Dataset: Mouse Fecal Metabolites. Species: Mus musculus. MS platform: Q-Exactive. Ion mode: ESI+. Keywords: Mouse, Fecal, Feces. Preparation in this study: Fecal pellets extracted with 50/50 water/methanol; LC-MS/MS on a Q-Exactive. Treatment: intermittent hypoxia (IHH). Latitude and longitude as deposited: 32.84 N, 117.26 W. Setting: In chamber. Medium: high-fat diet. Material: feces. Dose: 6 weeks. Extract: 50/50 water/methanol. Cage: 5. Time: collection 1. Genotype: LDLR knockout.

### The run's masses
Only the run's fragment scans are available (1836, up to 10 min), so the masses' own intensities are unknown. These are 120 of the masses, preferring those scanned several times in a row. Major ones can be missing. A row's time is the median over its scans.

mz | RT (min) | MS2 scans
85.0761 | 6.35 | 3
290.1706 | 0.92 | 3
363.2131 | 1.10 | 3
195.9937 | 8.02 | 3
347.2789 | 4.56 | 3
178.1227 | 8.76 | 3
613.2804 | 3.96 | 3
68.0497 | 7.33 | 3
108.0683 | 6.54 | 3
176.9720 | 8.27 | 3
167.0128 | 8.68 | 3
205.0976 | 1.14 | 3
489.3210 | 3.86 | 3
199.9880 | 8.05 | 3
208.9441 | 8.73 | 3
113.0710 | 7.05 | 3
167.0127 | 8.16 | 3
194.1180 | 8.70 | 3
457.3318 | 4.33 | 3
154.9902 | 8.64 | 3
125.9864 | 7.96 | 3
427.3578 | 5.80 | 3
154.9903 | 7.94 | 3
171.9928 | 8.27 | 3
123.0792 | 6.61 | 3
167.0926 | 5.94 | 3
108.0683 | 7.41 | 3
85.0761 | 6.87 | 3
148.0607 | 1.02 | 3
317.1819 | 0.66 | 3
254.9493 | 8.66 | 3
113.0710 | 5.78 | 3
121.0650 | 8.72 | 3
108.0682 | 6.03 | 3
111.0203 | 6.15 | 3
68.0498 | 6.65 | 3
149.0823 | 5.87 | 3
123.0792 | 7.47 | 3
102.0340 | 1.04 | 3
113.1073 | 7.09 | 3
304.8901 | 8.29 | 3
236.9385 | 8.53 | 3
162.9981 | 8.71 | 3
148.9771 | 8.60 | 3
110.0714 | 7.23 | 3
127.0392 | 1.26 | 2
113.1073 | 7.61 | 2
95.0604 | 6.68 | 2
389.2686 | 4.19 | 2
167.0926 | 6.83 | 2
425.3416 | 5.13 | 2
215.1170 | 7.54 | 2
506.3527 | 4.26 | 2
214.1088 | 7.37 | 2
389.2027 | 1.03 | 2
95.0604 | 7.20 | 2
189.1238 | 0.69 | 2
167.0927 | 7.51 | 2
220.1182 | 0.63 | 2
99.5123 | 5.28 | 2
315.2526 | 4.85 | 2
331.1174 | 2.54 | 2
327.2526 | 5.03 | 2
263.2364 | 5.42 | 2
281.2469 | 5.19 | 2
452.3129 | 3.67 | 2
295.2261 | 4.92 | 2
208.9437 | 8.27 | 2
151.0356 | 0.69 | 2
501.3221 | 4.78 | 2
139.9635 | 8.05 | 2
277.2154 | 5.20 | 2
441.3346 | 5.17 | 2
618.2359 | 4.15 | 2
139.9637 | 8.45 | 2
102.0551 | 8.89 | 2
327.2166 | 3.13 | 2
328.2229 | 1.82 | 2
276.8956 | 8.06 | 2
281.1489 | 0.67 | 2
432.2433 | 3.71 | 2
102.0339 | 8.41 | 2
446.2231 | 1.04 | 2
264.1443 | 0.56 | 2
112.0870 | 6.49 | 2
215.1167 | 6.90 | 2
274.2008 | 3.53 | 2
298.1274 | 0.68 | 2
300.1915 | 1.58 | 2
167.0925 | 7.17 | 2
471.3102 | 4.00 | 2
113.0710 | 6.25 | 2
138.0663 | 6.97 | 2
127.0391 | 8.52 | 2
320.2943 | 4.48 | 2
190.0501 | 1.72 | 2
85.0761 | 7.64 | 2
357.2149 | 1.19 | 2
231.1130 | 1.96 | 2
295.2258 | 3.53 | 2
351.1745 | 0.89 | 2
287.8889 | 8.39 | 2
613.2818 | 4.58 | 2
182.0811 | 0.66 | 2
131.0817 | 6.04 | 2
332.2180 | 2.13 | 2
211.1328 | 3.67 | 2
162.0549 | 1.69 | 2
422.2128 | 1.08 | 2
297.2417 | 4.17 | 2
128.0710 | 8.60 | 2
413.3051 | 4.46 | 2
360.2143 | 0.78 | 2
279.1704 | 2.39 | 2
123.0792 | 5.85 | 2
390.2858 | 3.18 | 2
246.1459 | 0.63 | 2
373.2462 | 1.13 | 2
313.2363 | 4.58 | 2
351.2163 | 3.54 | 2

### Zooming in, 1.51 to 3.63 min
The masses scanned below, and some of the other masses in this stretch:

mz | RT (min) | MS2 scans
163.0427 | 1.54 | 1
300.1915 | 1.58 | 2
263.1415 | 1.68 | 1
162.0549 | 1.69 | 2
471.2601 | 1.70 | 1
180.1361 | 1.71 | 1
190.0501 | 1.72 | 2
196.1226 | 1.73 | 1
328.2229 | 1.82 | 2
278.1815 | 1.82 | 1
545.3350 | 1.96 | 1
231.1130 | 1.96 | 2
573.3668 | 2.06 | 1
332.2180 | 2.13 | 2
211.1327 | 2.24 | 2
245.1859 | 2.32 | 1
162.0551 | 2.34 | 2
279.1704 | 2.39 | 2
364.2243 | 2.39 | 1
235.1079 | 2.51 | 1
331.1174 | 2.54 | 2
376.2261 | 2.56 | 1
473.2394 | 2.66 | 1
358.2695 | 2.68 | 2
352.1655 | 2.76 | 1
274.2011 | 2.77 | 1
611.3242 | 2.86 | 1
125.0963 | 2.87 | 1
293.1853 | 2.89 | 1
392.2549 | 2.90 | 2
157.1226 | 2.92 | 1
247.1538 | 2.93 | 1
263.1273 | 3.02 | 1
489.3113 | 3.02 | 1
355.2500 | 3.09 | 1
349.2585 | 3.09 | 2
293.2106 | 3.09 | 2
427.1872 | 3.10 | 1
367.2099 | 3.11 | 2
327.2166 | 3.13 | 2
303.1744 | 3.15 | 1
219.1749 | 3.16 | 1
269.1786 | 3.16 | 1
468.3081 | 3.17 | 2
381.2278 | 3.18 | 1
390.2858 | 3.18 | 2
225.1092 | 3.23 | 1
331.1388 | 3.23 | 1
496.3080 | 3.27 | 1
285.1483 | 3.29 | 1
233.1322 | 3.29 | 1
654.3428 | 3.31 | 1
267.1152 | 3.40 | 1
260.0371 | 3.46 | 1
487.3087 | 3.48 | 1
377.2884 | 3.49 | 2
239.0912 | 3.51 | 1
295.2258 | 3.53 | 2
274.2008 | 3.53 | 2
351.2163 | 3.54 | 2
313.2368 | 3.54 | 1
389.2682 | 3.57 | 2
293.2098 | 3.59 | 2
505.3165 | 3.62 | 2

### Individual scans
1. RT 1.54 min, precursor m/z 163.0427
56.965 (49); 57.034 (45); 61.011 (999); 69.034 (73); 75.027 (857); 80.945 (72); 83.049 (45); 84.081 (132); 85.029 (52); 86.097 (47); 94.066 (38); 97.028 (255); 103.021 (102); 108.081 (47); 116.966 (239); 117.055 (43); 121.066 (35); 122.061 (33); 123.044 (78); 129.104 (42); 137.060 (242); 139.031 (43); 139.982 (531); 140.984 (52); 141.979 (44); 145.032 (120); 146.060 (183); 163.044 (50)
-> Precursor loses H2O to 145.032, C2H4O2 to 103.021. By mass alone: 85.029 C4H5O2+.

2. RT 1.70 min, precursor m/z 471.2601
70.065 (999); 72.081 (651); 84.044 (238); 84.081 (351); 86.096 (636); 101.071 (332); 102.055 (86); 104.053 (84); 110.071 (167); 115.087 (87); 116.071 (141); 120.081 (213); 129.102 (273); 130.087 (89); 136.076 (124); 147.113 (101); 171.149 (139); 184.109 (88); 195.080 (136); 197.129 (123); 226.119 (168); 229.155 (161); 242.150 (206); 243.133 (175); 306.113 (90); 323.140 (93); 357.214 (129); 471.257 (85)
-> Ion formula probably C20H35N6O7+. A better scan would help confirm this. Estimated probability 0.71.
Peak assignments: 70.065: C4H8N+; 72.081: C4H10N+; 84.044: C4H6NO+; 84.081: C5H10N+; 86.096: C5H12N+; 101.071: C4H9N2O+; 102.055: C4H8NO2+; 110.071: C5H8N3+; 115.087: C5H11N2O+; 116.071: C5H10NO2+; 120.081: C8H10N+; 129.102: C6H13N2O+; 130.087: C6H12NO2+; 136.076: C8H10NO+; 147.113: C6H15N2O2+; 171.149: C9H19N2O+; 184.109: C8H14N3O2+; 195.080: C14H11O+; 197.129: C10H17N2O2+; 226.119: C10H16N3O3+; 229.155: C11H21N2O3+; 242.150: C11H20N3O3+; 243.133: C11H19N2O4+; 357.214: C16H29N4O5+; 471.257: precursor

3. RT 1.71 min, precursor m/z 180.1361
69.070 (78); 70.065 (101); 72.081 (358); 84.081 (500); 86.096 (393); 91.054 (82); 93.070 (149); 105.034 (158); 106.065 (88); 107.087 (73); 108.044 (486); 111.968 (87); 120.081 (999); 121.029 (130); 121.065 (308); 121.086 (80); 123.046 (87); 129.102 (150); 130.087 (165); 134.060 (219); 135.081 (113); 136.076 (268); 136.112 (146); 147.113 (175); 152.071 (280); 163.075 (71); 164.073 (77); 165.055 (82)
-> By mass alone: 136.112 C9H14N+, 120.081 C8H10N+, 106.065 C7H8N+, 86.096 C5H12N+, 84.081 C5H10N+, 72.081 C4H10N+, 70.065 C4H8N+, 69.070 C5H9+.

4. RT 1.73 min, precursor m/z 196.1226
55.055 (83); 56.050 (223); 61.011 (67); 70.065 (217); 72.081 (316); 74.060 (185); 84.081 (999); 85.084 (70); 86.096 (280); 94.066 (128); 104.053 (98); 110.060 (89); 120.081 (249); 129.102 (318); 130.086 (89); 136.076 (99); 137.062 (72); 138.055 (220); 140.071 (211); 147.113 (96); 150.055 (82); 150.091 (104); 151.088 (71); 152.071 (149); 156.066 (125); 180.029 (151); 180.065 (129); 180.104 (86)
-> By mass alone: 120.081 C8H10N+, 86.096 C5H12N+, 74.060 C3H8NO+, 72.081 C4H10N+.

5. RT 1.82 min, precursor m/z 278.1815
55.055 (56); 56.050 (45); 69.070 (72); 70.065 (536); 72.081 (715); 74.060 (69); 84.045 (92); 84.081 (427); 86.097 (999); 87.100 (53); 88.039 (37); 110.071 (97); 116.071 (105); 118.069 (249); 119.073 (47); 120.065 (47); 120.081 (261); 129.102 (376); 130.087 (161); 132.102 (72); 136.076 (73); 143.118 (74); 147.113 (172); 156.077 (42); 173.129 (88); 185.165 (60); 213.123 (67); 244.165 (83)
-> By mass alone: 116.071 C5H10NO2+, 74.060 C3H8NO+, 72.081 C4H10N+, 70.065 C4H8N+, 69.070 C5H9+, 55.055 C4H7+.

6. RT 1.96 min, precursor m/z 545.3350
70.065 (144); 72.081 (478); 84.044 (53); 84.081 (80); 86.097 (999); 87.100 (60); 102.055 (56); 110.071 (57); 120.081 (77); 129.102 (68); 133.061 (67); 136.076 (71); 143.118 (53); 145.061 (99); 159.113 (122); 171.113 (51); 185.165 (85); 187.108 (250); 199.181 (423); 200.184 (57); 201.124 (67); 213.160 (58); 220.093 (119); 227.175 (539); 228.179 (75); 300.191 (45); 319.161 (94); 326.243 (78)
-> Ion formula probably C24H45N6O8+. Estimated probability 0.69.
Peak assignments: 70.065: C4H8N+; 72.081: C4H10N+; 84.044: C4H6NO+; 84.081: C5H10N+; 86.097: C5H12N+; 102.055: C4H8NO2+; 110.071: C5H8N3+; 120.081: C8H10N+; 129.102: C6H13N2O+; 133.061: C4H9N2O3+; 136.076: C8H10NO+; 143.118: C7H15N2O+; 145.061: C5H9N2O3+; 159.113: C7H15N2O2+; 171.113: C8H15N2O2+; 185.165: C10H21N2O+; 187.108: C8H15N2O3+; 199.181: C11H23N2O+; 201.124: C9H17N2O3+; 213.160: C11H21N2O2+; 220.093: C7H14N3O5+; 227.175: C12H23N2O2+; 319.161: C12H23N4O6+; 326.243: C17H32N3O3+

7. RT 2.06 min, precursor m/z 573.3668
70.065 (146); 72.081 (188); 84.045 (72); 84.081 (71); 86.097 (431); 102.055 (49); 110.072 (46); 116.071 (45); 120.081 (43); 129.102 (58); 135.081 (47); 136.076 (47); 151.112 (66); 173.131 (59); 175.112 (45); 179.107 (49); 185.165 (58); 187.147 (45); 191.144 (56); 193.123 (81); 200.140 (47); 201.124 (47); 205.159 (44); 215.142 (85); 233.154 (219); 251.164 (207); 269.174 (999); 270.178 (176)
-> By mass alone: 86.097 C5H12N+, 84.081 C5H10N+, 84.045 C4H6NO+, 72.081 C4H10N+, 70.065 C4H8N+.

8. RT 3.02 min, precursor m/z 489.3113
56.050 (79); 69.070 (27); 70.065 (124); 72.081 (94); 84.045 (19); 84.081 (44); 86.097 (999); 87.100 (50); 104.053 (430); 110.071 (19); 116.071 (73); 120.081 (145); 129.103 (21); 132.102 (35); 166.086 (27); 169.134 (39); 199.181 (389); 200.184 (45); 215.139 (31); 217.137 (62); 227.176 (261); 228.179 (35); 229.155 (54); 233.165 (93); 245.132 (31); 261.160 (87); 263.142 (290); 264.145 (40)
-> Ion formula probably C23H45N4O5S+. Estimated probability 0.76.
Peak assignments: 56.050: C3H6N+; 70.065: C4H8N+; 72.081: C4H10N+; 84.081: C5H10N+; 86.097: C5H12N+; 104.053: C4H10NS+; 116.071: C5H10NO2+; 120.081: C8H10N+; 199.181: C11H23N2O+; 217.137: C10H21N2OS+; 227.176: C12H23N2O2+; 229.155: C11H21N2O3+; 233.165: C14H21N2O+; 261.160: C15H21N2O2+

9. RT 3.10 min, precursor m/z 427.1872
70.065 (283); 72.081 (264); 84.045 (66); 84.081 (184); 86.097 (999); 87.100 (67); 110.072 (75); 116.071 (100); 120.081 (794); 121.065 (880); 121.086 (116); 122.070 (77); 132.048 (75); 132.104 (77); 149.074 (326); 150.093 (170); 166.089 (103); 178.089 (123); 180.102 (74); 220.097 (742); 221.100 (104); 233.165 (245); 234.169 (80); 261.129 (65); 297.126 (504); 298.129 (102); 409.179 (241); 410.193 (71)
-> Tentative formulas, best first: C20H31N2O6S+ 0.16. Precursor loses H2O to 409.179. By mass alone: 120.081 C8H10N+, 116.071 C5H10NO2+, 86.097 C5H12N+, 84.081 C5H10N+, 84.045 C4H6NO+, 72.081 C4H10N+, 70.065 C4H8N+.

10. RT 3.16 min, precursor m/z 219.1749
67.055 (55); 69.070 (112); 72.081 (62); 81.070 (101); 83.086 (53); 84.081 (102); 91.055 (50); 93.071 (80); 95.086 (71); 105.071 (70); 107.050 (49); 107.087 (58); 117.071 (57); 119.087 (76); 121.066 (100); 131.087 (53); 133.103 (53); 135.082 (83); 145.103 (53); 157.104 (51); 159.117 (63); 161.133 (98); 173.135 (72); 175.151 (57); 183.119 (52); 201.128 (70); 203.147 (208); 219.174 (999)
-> By mass alone: 161.133 C12H17+, 159.117 C12H15+, 107.087 C8H11+, 107.050 C7H7O+, 105.071 C8H9+, 95.086 C7H11+, 93.071 C7H9+, 91.055 C7H7+, 83.086 C6H11+, 81.070 C6H9+, 69.070 C5H9+, 67.055 C5H7+.

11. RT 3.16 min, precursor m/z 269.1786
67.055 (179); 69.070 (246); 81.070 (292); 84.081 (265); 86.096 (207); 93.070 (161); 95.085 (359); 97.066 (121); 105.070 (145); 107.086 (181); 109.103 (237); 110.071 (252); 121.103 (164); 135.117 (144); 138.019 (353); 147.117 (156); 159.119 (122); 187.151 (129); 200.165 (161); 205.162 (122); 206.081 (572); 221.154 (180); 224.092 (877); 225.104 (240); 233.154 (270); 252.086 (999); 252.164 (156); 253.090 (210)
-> Precursor loses CH2O2 + H2O to 205.162. By mass alone: 147.117 C11H15+, 135.117 C10H15+, 109.103 C8H13+, 107.086 C8H11+, 105.070 C8H9+, 95.085 C7H11+, 93.070 C7H9+, 86.096 C5H12N+, 84.081 C5H10N+, 81.070 C6H9+, 69.070 C5H9+, 67.055 C5H7+.

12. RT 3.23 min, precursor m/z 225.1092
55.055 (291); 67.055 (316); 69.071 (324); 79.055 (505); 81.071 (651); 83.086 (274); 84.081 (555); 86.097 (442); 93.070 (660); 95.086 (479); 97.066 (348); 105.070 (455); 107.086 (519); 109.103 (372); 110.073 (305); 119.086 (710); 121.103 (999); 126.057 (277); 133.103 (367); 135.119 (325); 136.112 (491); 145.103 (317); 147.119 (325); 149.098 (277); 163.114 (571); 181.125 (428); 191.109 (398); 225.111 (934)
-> By mass alone: 109.103 C8H13+, 97.066 C6H9O+, 95.086 C7H11+, 86.097 C5H12N+, 84.081 C5H10N+, 83.086 C6H11+, 81.071 C6H9+, 69.071 C5H9+, 67.055 C5H7+, 55.055 C4H7+.

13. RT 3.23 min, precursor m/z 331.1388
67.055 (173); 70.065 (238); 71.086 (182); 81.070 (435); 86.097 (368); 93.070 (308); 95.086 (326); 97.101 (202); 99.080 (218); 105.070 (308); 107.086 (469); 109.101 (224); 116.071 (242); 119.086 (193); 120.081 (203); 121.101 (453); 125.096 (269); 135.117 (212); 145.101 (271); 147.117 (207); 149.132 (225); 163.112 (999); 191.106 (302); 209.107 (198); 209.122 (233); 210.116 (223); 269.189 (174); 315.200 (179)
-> By mass alone: 149.132 C11H17+, 147.117 C11H15+, 145.101 C11H13+, 135.117 C10H15+, 120.081 C8H10N+, 119.086 C9H11+, 116.071 C5H10NO2+, 109.101 C8H13+, 107.086 C8H11+, 105.070 C8H9+, 97.101 C7H13+, 95.086 C7H11+, 93.070 C7H9+, 86.097 C5H12N+, 81.070 C6H9+, 71.086 C5H11+, 70.065 C4H8N+, 67.055 C5H7+.

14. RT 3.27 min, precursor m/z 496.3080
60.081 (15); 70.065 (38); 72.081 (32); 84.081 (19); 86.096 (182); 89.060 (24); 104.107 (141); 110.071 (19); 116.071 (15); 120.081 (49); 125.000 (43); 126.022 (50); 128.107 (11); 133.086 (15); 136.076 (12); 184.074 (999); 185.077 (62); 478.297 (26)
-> Ion C23H47NO8P+, likely [M+H]+ of C23H46NO8P; structure open. Estimated probability 0.93. Likely class: Glycerophospholipids.
Peak assignments: 86.096: C5H12N+; 104.107: C5H14NO+; 120.081: C8H10N+; 125.000: C2H6O4P+; 184.074: C5H15NO4P+

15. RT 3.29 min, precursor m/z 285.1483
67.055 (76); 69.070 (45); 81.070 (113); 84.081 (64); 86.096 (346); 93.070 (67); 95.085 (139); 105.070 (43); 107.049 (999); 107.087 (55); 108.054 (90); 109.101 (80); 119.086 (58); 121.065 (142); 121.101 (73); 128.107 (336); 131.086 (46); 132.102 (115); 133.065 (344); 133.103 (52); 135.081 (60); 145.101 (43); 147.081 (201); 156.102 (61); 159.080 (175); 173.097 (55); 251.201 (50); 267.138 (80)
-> Tentative formulas, best first: C10H25N2O5S+ 0.57. The first would be C10H24N2O5S as [M+H]+. Assuming C10H25N2O5S+: fragment formulas: 267.138 C10H23N2O4S+, 156.102 C8H14NO2+, 147.081 C10H11O+, 135.081 C9H11O+, 133.065 C9H9O+, 132.102 C6H14NO2+, 131.086 C10H11+, 128.107 C7H14NO+, 121.065 C8H9O+, 119.086 C9H11+, 109.101 C8H13+, 107.087 C8H11+, 107.049 C7H7O+, 105.070 C8H9+, 95.085 C7H11+, 93.070 C7H9+, 86.096 C5H12N+, 84.081 C5H10N+, 81.070 C6H9+, 69.070 C5H9+, 67.055 C5H7+.

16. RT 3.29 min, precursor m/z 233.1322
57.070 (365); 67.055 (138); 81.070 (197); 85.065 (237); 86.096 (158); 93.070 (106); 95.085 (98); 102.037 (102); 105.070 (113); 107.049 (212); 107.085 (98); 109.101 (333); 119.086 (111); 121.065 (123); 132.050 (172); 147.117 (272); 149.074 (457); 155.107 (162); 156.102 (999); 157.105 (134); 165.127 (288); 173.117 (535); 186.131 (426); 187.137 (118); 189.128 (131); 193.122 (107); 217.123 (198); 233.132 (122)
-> Ion C10H21N2O2S+, likely [M+H]+ of C10H20N2O2S; structure open. A better scan would help confirm this. Estimated probability 0.93.
Structure candidates for C10H20N2O2S [M+H]+, most likely first: CCC(C)C(=O)NCCC(=O)NCCS (in silico) (14%); something else (86%)
Peak assignments: 57.070: C4H9+; 67.055: C5H7+; 81.070: C6H9+; 85.065: C5H9O+; 86.096: C5H12N+; 93.070: C7H9+; 95.085: C7H11+; 102.037: C4H8NS+; 105.070: C8H9+; 107.049: C7H7O+; 107.085: C8H11+; 109.101: C8H13+; 119.086: C9H11+; 121.065: C8H9O+; 149.074: C5H13N2OS+ (loss of C5H8O); 155.107: C9H15O2+ (loss of CH6N2S); 156.102: C8H14NO2+ (loss of C2H7NS); 233.132: precursor

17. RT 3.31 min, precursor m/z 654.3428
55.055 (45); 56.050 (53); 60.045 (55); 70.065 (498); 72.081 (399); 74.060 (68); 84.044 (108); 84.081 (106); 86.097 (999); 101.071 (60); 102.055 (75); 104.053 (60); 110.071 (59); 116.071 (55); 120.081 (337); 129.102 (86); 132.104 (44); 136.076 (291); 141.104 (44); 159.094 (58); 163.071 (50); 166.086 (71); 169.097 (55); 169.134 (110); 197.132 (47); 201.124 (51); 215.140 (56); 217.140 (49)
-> By mass alone: 120.081 C8H10N+, 116.071 C5H10NO2+, 102.055 C4H8NO2+, 101.071 C4H9N2O+, 86.097 C5H12N+, 84.081 C5H10N+, 84.044 C4H6NO+, 74.060 C3H8NO+, 72.081 C4H10N+, 70.065 C4H8N+, 60.045 C2H6NO+, 56.050 C3H6N+.

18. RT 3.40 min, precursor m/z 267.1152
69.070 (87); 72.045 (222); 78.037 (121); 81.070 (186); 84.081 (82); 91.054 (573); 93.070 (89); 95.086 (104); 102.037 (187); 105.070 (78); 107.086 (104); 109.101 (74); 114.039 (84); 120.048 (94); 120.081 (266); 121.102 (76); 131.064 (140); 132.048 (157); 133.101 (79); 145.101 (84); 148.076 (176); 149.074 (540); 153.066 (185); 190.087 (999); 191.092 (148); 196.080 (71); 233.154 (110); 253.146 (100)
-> Likely 3-[(2-phenylacetyl)amino]-N-(2-sulfanylethyl)propanamide, O=C(CCNC(=O)Cc1ccccc1)NCCS (C13H18N2O2S, [M+H]+). Estimated probability 0.75.
Structure candidates for C13H18N2O2S [M+H]+, most likely first: 3-[(2-phenylacetyl)amino]-N-(2-sulfanylethyl)propanamide, O=C(CCNC(=O)Cc1ccccc1)NCCS (75%); something else (25%)
Peak assignments: 69.070: C5H9+; 72.045: C3H6NO+; 78.037: C2H8NS+; 81.070: C6H9+; 84.081: C5H10N+; 91.054: C7H7+ benzyl/tropylium; 93.070: C7H9+ (*Cc1ccccc1); 95.086: C7H11+; 102.037: C4H8NS+; 105.070: C8H9+; 107.086: C8H11+; 109.101: C8H13+; 114.039: C5H8NS+; 120.048: C4H10NOS+ (*CC(=O)NCCS); 120.081: C8H10N+; 131.064: C5H11N2S+; 132.048: C5H10NOS+ (*CCC(=O)NCCS); 133.101: C10H13+; 145.101: C11H13+; 148.076: C9H10NO+ (*CNC(=O)Cc1ccccc1); 149.074: C5H13N2OS+ (*NCCC(=O)NCCS); 153.066: C7H9N2O2+; 190.087: C11H12NO2+ (*C(=O)CCNC(=O)Cc1ccccc1); 196.080: C10H14NOS+ (loss of C3H5NO)

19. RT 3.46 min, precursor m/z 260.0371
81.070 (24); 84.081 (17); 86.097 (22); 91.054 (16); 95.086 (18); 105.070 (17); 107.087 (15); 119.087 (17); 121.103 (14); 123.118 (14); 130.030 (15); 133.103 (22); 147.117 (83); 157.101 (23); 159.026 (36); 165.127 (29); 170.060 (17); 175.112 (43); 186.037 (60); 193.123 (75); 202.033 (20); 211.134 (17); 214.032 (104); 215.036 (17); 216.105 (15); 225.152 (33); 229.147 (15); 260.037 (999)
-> Ion formula probably C13H10NO3S+.

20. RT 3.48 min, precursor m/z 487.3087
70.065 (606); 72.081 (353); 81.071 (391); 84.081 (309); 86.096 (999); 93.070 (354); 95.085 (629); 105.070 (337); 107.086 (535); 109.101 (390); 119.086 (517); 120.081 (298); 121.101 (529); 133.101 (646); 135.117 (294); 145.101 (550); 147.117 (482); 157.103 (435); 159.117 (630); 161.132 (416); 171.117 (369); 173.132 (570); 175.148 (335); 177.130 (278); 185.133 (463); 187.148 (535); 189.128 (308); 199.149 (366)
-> By mass alone: 171.117 C13H15+, 161.132 C12H17+, 159.117 C12H15+, 147.117 C11H15+, 145.101 C11H13+, 135.117 C10H15+, 133.101 C10H13+, 120.081 C8H10N+, 119.086 C9H11+, 109.101 C8H13+, 107.086 C8H11+, 105.070 C8H9+, 95.085 C7H11+, 93.070 C7H9+, 86.096 C5H12N+, 84.081 C5H10N+, 81.071 C6H9+, 72.081 C4H10N+, 70.065 C4H8N+.

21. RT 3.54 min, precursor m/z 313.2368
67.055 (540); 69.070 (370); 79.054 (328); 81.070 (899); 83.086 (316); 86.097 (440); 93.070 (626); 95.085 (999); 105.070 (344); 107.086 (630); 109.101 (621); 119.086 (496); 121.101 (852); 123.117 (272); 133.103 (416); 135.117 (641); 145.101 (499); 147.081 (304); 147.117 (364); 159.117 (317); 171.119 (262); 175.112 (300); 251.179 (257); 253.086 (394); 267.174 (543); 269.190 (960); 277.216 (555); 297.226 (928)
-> Precursor loses 2 H2O to 277.216. By mass alone: 135.117 C10H15+, 123.117 C9H15+, 109.101 C8H13+, 107.086 C8H11+, 105.070 C8H9+, 95.085 C7H11+, 93.070 C7H9+, 86.097 C5H12N+, 83.086 C6H11+, 81.070 C6H9+, 79.054 C6H7+, 69.070 C5H9+, 67.055 C5H7+.

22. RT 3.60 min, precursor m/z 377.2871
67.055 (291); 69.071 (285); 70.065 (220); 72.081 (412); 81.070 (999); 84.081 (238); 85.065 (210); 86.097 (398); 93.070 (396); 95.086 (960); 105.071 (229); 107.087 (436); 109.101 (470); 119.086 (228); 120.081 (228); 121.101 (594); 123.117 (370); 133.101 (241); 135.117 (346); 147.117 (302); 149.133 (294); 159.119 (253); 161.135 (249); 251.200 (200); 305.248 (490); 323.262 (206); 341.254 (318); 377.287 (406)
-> By mass alone: 149.133 C11H17+, 147.117 C11H15+, 135.117 C10H15+, 133.101 C10H13+, 123.117 C9H15+, 120.081 C8H10N+, 119.086 C9H11+, 109.101 C8H13+, 107.087 C8H11+, 105.071 C8H9+, 95.086 C7H11+, 93.070 C7H9+, 86.097 C5H12N+, 84.081 C5H10N+, 81.070 C6H9+, 72.081 C4H10N+, 70.065 C4H8N+, 69.071 C5H9+, 67.055 C5H7+.

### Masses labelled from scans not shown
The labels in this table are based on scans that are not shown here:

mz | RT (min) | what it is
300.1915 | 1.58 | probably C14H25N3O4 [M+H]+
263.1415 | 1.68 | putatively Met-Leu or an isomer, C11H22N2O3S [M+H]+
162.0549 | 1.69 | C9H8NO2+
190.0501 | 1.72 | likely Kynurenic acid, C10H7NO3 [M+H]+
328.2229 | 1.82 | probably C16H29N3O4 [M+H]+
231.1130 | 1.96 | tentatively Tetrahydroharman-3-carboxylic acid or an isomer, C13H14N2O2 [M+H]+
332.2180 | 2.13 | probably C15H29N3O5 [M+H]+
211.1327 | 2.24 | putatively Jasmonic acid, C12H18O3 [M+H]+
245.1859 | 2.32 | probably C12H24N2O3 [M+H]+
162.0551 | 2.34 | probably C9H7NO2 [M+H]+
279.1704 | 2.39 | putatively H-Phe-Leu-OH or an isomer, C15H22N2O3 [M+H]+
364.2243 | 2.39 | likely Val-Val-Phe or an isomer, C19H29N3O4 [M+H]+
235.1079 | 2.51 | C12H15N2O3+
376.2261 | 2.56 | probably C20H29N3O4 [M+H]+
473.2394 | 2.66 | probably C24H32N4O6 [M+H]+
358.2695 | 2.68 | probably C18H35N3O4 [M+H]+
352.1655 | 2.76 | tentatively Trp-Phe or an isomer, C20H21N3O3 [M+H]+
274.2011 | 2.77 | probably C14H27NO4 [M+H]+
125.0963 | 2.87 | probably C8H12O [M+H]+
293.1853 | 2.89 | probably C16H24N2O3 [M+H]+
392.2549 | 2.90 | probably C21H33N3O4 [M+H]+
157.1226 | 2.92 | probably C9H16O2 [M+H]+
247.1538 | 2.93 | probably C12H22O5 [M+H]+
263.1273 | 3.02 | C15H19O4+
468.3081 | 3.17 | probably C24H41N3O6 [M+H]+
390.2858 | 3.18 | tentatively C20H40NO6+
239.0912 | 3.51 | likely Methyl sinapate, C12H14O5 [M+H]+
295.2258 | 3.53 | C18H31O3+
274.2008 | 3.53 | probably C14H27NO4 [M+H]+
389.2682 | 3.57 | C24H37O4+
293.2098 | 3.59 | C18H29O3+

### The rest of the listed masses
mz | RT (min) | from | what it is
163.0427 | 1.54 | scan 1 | unassigned
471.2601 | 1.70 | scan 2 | tentatively C20H35N6O7+
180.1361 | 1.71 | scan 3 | unassigned
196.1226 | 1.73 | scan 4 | unassigned
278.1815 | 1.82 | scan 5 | unassigned
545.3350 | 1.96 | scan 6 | tentatively C24H45N6O8+
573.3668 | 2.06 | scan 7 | unassigned
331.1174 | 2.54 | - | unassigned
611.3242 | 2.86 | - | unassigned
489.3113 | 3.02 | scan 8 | tentatively C23H45N4O5S+
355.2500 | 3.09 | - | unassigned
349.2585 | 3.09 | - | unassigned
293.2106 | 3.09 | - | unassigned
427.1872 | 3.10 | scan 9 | unassigned
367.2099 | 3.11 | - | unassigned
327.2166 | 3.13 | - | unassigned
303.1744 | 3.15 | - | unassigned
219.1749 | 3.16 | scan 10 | unassigned
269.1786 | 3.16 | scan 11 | unassigned
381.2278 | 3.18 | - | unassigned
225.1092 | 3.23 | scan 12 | unassigned
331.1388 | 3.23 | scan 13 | unassigned
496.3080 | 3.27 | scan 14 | probably C23H46NO8P [M+H]+
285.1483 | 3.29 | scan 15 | unassigned
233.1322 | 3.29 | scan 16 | probably C10H20N2O2S [M+H]+
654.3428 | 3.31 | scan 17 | unassigned
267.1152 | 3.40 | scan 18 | likely 3-[(2-phenylacetyl)amino]-N-(2-sulfanylethyl)propanamide, C13H18N2O2S [M+H]+
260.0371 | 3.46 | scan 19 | tentatively C13H10NO3S+
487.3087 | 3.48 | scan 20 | unassigned
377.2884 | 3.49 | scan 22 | unassigned
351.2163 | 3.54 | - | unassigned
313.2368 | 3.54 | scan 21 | unassigned
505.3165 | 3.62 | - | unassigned